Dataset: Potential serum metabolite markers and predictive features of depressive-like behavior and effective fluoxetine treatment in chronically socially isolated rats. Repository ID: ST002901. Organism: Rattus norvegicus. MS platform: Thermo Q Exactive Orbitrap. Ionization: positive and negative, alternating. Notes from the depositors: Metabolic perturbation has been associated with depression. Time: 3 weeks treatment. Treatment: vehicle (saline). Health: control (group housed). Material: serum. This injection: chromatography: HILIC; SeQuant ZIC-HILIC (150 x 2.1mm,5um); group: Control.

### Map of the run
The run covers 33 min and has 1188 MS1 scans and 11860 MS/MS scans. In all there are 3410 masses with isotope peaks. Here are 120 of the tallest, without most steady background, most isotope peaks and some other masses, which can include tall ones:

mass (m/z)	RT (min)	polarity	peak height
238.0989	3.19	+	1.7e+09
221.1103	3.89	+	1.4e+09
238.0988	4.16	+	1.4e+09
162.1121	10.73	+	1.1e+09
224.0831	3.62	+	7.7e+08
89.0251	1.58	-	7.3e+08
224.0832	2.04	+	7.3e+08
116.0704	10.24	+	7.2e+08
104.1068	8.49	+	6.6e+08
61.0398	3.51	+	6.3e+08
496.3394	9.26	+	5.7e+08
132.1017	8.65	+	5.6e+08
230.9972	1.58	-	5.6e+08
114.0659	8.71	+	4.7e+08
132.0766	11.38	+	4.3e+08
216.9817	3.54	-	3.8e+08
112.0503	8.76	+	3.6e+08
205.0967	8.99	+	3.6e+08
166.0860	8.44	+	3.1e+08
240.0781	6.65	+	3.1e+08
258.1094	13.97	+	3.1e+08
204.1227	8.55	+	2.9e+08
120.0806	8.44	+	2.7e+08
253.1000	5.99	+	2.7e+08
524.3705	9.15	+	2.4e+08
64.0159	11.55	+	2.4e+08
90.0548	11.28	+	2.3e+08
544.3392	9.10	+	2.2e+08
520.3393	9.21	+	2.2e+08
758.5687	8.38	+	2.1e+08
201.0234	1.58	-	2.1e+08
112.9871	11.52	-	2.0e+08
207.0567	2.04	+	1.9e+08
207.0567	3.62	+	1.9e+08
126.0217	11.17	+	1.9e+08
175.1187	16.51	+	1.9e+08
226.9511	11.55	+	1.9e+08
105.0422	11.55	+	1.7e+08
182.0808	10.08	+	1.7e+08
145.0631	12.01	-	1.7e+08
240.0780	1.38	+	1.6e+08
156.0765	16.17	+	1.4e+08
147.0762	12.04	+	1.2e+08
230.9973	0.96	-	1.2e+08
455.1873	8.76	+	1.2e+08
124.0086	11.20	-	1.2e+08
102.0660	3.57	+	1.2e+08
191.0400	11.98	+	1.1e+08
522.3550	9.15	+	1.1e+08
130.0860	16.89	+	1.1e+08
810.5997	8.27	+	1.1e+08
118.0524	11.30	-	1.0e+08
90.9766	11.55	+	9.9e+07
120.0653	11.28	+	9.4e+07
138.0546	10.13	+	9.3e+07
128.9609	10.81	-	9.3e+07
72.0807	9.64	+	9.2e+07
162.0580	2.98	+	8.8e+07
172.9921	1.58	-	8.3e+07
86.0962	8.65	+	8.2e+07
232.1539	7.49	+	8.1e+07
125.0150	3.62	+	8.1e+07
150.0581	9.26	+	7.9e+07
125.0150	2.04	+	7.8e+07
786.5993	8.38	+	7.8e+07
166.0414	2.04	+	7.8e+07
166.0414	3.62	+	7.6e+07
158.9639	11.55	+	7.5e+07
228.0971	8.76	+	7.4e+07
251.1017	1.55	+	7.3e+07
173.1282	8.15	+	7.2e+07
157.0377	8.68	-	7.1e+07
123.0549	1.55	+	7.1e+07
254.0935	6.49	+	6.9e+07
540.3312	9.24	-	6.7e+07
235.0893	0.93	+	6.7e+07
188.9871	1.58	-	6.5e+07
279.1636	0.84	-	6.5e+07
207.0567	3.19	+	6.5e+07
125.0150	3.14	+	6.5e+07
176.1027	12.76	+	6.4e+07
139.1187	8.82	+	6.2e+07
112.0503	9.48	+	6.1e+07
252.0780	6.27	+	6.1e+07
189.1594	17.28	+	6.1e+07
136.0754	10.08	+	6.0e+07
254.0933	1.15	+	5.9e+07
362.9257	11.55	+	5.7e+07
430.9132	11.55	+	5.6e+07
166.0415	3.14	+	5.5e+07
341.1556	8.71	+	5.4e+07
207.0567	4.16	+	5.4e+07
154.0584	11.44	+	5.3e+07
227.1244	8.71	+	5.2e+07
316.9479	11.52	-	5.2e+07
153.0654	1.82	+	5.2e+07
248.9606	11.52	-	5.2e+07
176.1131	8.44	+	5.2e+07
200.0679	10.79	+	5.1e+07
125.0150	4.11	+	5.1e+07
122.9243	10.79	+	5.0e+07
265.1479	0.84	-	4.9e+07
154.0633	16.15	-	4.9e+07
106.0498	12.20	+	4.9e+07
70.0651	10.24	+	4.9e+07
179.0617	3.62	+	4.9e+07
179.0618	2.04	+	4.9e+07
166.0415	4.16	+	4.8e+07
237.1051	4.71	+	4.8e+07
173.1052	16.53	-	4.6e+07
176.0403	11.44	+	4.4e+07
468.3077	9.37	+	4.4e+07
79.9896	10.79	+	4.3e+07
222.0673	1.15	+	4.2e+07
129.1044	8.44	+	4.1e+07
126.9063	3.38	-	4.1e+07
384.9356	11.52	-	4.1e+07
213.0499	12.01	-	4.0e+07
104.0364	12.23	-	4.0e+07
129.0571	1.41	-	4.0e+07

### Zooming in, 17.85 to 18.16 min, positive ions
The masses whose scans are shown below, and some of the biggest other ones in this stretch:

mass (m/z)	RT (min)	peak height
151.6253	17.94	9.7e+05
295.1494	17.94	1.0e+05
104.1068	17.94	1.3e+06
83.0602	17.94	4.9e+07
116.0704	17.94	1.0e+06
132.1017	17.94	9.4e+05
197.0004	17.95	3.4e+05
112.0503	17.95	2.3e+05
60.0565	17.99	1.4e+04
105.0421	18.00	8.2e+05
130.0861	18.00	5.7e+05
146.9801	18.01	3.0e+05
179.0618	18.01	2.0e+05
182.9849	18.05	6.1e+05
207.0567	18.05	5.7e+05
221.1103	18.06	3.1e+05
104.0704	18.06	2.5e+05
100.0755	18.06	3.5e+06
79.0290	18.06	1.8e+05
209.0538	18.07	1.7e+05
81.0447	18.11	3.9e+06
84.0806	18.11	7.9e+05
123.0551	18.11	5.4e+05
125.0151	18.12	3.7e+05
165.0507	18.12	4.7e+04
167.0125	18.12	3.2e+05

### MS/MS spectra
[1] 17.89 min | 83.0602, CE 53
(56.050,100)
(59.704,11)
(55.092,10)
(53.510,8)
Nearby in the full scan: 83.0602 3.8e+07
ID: Ion C4H7N2+, likely [M+H]+ of C4H6N2; structure open. This scan alone may not settle the call.
Assigned peaks:
56.050 C3H6N+ loss of HCN
Structure candidates for C4H6N2 [M+H]+, most likely first:
29% 4-methylimidazole, Cc1cnc[nH]1
11% Fomepizole, Cc1cn[nH]c1
5% 2-Methylimidazole, Cc1ncc[nH]1
4% 1-Methylimidazole, Cn1ccnc1
51% none of these

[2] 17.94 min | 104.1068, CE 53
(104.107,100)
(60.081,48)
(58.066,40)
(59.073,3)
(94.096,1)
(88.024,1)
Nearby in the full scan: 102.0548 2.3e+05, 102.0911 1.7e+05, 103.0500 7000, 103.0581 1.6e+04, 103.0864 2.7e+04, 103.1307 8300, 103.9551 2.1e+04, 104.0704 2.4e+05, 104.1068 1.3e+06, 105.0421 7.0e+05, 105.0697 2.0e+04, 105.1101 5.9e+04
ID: [M]+ of C5H14NO; best candidate, uncertain: Choline, C[N+](C)(C)CCO. Class: Organonitrogen compounds.
Assigned peaks:
104.107 C5H14NO+ (precursor)
60.081 C3H10N+ loss of C2H4O
58.066 C3H8N+ loss of C2H6O
Structure candidates for C5H14NO [M]+, most likely first:
59% Choline, C[N+](C)(C)CCO
41% none of these

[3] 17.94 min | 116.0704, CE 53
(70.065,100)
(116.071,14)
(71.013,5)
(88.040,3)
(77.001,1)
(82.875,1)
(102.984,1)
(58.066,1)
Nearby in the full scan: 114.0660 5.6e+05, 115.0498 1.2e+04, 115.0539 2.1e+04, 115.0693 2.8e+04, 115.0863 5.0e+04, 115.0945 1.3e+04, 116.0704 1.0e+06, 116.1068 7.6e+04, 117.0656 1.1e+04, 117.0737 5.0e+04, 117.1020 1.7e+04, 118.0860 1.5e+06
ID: [M+H]+ of C5H9NO2; best candidate, uncertain: Proline, O=C(O)C1CCCN1. Class: Carboxylic acids and derivatives.
Assigned peaks:
116.071 C5H10NO2+ (precursor)
71.013 C3H3O2+ loss of C2H7N
70.065 C4H8N+ loss of CH2O2
Structure candidates for C5H9NO2 [M+H]+, most likely first:
58% Proline, O=C(O)C1CCCN1
42% none of these

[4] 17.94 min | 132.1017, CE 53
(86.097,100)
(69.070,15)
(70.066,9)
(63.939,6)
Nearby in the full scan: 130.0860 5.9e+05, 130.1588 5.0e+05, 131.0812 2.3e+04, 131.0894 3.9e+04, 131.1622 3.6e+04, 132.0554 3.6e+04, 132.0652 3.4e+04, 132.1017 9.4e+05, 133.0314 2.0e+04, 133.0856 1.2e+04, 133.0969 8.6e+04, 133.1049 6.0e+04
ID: Ion C6H14NO2+, likely [M+H]+ of C6H13NO2; structure open. Class: Carboxylic acids and derivatives.
Assigned peaks:
86.097 C5H12N+ loss of CH2O2
70.066 C4H8N+ loss of C2H6O2
69.070 C5H9+ loss of CH5NO2

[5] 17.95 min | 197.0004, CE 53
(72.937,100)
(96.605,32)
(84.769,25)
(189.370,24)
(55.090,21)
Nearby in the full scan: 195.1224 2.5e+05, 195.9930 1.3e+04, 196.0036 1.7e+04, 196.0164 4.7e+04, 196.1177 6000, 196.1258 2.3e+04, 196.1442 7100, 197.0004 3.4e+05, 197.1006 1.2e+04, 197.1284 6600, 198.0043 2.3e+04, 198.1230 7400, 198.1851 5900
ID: Reads as inorganic or metal-containing ion. This scan alone may not settle the call.

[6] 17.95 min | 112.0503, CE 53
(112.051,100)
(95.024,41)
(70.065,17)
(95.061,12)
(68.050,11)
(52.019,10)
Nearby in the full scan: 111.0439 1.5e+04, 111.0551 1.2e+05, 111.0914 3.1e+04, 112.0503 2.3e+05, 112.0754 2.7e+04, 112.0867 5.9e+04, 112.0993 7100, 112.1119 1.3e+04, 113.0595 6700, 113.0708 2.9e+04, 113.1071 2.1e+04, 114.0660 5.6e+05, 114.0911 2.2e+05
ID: Ion C4H6N3O+, likely [M+H]+ of C4H5N3O; structure open.
Assigned peaks:
112.051 C4H6N3O+ (precursor)
95.024 C4H3N2O+ loss of NH3
52.019 C3H2N+ loss of CH4N2O
Structure candidates for C4H5N3O [M+H]+, most likely first:
34% Cytosine, N=c1ccnc(O)[nH]1
66% none of these

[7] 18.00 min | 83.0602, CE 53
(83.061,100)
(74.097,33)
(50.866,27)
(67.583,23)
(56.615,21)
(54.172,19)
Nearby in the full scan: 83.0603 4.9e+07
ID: The ion is C4H7N2+. This scan alone may not settle the call. Some main peaks are unassigned, so the spectrum may be mixed.

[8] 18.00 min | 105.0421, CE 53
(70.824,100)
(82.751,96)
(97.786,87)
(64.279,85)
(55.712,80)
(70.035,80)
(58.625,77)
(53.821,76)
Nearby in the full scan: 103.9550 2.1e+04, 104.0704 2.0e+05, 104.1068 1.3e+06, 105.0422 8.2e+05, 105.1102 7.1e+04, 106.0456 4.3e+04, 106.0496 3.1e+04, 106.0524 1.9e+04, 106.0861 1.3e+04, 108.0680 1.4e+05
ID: Tentative composition C4H6N2Na+. This ion alone may not settle the call. Some main peaks are unassigned, so the spectrum may be mixed.

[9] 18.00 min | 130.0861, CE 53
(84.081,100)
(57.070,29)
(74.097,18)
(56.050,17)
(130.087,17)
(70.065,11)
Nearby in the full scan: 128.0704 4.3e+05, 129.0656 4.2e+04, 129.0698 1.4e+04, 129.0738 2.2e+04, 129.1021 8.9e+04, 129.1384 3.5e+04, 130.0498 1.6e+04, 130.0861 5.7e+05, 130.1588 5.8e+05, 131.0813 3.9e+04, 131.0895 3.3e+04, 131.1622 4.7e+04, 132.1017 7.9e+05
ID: Ion C6H12NO2+, likely [M+H]+ of C6H11NO2; structure open. Class: Carboxylic acids and derivatives.
Assigned peaks:
130.087 C6H12NO2+ (precursor)
84.081 C5H10N+ loss of CH2O2
74.097 C4H12N+ loss of C2O2
70.065 C4H8N+ loss of C2H4O2
57.070 C4H9+ loss of C2H3NO2
56.050 C3H6N+ loss of C3H6O2

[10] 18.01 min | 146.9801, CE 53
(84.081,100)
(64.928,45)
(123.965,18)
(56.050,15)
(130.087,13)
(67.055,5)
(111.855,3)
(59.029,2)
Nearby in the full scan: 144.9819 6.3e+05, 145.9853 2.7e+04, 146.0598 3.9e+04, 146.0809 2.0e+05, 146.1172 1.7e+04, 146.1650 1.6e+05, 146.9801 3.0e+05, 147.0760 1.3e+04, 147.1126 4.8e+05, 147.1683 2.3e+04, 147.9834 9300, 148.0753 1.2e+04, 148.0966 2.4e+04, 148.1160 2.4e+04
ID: No annotation. The spectrum may be mixed.

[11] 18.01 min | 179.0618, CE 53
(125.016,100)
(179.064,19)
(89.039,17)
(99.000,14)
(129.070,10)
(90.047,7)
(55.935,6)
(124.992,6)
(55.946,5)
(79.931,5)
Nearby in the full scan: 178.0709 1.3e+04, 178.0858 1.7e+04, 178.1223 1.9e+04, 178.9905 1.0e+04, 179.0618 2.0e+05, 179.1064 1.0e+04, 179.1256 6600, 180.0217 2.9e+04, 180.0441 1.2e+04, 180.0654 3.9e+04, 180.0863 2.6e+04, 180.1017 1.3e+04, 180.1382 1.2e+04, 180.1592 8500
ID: The ion is C11H12Cl+. Class: Benzene and substituted derivatives.
Assigned peaks:
179.064 C11H12Cl+ (precursor)
129.070 C10H9+ loss of CH3Cl
125.016 C7H6Cl+ loss of C4H6
99.000 C5H4Cl+ loss of C6H8
89.039 C7H5+ loss of C4H7Cl

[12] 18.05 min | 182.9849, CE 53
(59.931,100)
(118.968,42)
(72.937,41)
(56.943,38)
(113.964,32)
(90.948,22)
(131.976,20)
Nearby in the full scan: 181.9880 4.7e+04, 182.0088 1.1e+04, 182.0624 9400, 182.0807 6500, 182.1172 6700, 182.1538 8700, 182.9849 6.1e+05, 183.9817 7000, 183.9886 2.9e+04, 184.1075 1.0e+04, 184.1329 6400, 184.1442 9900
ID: Reads as inorganic or metal-containing ion.

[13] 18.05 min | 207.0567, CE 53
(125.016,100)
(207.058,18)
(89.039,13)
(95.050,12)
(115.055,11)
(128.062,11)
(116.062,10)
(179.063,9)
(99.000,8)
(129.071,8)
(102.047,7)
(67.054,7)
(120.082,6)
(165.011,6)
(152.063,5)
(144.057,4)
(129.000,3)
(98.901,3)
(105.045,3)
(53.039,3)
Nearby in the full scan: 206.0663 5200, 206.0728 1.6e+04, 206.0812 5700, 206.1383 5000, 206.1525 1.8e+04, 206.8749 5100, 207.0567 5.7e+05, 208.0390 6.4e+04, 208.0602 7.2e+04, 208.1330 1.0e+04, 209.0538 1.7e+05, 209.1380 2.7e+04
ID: The ion is C12H12ClO+.
Assigned peaks:
207.058 C12H12ClO+ (precursor)
179.063 C11H12Cl+ loss of CO
165.011 C9H6ClO+ loss of C3H6
129.071 C10H9+ loss of C2H3ClO
128.062 C10H8+•
125.016 C7H6Cl+ loss of C5H6O
116.062 C9H8+•
115.055 C9H7+ loss of C3H5ClO
99.000 C5H4Cl+
95.050 C6H7O+
89.039 C7H5+
67.054 C5H7+

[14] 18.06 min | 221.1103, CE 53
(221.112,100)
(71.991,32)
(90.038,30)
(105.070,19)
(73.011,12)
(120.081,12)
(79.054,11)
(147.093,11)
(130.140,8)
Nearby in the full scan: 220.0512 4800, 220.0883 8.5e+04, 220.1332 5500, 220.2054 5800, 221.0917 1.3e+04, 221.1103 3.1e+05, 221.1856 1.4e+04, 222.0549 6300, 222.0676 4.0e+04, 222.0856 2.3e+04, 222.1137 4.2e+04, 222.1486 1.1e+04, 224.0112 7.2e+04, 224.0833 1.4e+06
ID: [M+H]+ of C12H16N2S. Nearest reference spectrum Xylazine, Cc1cccc(C)c1NC1=NCCCS1; the fit is partial, so an isomer is as likely.
Assigned peaks:
221.112 C12H17N2S+ (precursor)
147.093 C9H11N2+ loss of C3H6S
120.081 C8H10N+
105.070 C8H9+
90.038 C3H8NS+
79.054 C6H7+
73.011 C3H5S+
71.991 C2H2NS+

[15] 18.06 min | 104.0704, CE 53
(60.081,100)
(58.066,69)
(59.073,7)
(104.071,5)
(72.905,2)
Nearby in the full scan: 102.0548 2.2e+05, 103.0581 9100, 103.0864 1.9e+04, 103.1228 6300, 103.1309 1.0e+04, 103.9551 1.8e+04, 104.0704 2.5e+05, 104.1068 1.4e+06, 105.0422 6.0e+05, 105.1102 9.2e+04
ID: Ion C4H10NO2+, likely [M+H]+ of C4H9NO2; structure open. The spectrum may be mixed.
Assigned peaks:
104.071 C4H10NO2+ (precursor)
60.081 C3H10N+ loss of CO2
58.066 C3H8N+ loss of CH2O2

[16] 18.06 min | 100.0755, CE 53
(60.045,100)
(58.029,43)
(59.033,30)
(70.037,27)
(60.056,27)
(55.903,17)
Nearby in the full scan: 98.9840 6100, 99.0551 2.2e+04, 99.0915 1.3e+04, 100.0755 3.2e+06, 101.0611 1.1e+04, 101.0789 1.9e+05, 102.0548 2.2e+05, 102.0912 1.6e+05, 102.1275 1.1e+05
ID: The ion is C5H10NO+.
Assigned peaks:
60.045 C2H6NO+ loss of C3H4
58.029 C2H4NO+ loss of C3H6

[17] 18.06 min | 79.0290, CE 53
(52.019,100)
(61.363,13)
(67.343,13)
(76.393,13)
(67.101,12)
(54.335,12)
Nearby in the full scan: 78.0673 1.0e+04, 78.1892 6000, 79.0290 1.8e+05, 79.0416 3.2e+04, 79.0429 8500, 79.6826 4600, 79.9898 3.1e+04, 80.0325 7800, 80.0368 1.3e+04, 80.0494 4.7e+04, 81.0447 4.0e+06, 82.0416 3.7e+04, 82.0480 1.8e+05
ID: Ion C4H3N2+, likely [M+H]+ of C4H2N2; structure open. This scan alone may not settle the call.
Assigned peaks:
52.019 C3H2N+ loss of HCN

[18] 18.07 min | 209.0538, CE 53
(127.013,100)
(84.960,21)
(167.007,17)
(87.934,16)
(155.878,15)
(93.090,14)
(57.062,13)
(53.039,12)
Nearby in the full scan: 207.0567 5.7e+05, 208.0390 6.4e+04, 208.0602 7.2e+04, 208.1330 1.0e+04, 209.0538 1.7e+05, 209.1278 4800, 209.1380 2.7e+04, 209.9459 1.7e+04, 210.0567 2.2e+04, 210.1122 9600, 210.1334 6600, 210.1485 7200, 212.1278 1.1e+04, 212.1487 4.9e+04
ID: The ion is C12H12ClO+. What was isolated is the M+2 isotope of that ion.

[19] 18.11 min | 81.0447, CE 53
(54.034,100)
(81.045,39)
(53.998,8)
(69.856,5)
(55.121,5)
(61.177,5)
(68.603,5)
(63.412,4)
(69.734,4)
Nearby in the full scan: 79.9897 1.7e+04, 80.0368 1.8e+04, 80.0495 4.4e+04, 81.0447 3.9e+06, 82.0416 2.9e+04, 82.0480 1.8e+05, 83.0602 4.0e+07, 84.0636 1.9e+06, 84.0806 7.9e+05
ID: The ion is C4H5N2+. May be an in-source fragment.
Assigned peaks:
81.045 C4H5N2+ (precursor)
54.034 C3H4N+ loss of HCN

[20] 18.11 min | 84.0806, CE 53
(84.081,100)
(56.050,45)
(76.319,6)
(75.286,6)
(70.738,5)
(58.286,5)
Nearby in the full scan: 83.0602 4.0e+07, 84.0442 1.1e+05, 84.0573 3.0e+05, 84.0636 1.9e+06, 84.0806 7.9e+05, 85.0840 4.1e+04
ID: The ion is C5H10N+. This scan alone may not settle the call. The spectrum may be mixed.
Assigned peaks:
84.081 C5H10N+ (precursor)
56.050 C3H6N+ loss of C2H4

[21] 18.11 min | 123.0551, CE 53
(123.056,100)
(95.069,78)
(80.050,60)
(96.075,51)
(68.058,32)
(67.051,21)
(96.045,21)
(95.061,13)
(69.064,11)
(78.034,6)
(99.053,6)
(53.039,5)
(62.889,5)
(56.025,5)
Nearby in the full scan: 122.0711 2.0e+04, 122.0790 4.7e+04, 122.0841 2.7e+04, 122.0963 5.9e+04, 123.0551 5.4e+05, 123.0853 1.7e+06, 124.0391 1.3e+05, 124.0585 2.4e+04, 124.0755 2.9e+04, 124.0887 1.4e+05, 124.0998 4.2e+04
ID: The ion is C6H7N2O+. The spectrum may be mixed.

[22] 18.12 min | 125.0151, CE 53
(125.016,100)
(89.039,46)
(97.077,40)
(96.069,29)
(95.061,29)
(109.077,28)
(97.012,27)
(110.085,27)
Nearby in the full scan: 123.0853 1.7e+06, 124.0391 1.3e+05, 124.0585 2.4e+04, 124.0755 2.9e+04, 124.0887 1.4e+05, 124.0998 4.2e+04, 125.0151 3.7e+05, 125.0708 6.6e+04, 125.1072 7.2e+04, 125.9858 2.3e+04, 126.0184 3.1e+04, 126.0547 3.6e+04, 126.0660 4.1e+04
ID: The ion is C7H6Cl+. This scan alone may not settle the call.

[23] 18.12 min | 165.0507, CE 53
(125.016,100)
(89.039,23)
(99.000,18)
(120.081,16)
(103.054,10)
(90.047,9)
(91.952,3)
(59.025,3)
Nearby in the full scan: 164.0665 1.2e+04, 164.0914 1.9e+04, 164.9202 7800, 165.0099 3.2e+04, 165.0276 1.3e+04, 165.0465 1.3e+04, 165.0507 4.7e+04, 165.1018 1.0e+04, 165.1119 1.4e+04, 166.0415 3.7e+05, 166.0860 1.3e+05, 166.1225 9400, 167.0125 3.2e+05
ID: Not annotated. The spectrum may be mixed.

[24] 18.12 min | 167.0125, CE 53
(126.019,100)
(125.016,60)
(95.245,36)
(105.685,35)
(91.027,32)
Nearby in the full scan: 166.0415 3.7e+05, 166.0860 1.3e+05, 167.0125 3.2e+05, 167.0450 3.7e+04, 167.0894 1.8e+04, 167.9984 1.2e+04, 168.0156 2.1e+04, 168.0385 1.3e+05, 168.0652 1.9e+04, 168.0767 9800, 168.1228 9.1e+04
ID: Reads as inorganic or metal-containing ion. This scan alone may not settle the call.

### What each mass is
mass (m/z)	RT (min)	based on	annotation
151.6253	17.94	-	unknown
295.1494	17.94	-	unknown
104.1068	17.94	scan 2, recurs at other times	tentatively Choline, C5H14NO [M]+ (perhaps background, or a peak's tail)
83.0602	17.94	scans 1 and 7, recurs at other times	probably C4H6N2 [M+H]+ (perhaps background, or a peak's tail)
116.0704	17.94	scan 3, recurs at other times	tentatively Proline, C5H9NO2 [M+H]+ (perhaps background, or a peak's tail)
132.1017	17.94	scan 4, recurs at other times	probably C6H13NO2 [M+H]+ (perhaps background, or a peak's tail)
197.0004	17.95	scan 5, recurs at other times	probably an inorganic or metal-containing ion (perhaps background, or a peak's tail)
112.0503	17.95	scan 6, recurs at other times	probably C4H5N3O [M+H]+ (perhaps background, or a peak's tail)
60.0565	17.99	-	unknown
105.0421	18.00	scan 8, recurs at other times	tentatively C4H6N2Na+ (the spectrum may be mixed) (perhaps background, or a peak's tail)
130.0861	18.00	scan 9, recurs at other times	probably C6H11NO2 [M+H]+ (perhaps background, or a peak's tail)
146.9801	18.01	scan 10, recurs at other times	unknown (perhaps background, or a peak's tail)
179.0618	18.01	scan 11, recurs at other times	C11H12Cl+ (perhaps background, or a peak's tail)
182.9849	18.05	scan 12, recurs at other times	probably an inorganic or metal-containing ion (perhaps background, or a peak's tail)
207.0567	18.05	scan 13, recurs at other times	C12H12ClO+ (perhaps background, or a peak's tail)
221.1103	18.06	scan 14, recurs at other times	tentatively Xylazine or an isomer, C12H16N2S [M+H]+ (perhaps background, or a peak's tail)
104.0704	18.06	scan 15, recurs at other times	probably C4H9NO2 [M+H]+ (the spectrum may be mixed) (perhaps background, or a peak's tail)
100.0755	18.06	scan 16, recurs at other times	C5H10NO+ (perhaps background, or a peak's tail)
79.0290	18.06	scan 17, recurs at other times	probably C4H2N2 [M+H]+ (perhaps background, or a peak's tail)
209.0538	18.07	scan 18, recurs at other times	perhaps an isotope peak of C12H12ClO+ (perhaps background, or a peak's tail)
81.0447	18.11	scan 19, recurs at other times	C4H5N2+ (perhaps background, or a peak's tail)
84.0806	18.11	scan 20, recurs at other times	probably C5H10N+ (the spectrum may be mixed) (perhaps background, or a peak's tail)
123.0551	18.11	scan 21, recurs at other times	probably C6H7N2O+ (the spectrum may be mixed) (perhaps background, or a peak's tail)
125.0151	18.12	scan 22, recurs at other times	probably C7H6Cl+ (perhaps background, or a peak's tail)
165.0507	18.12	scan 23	unknown
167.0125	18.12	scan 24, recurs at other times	probably an inorganic or metal-containing ion (perhaps background, or a peak's tail)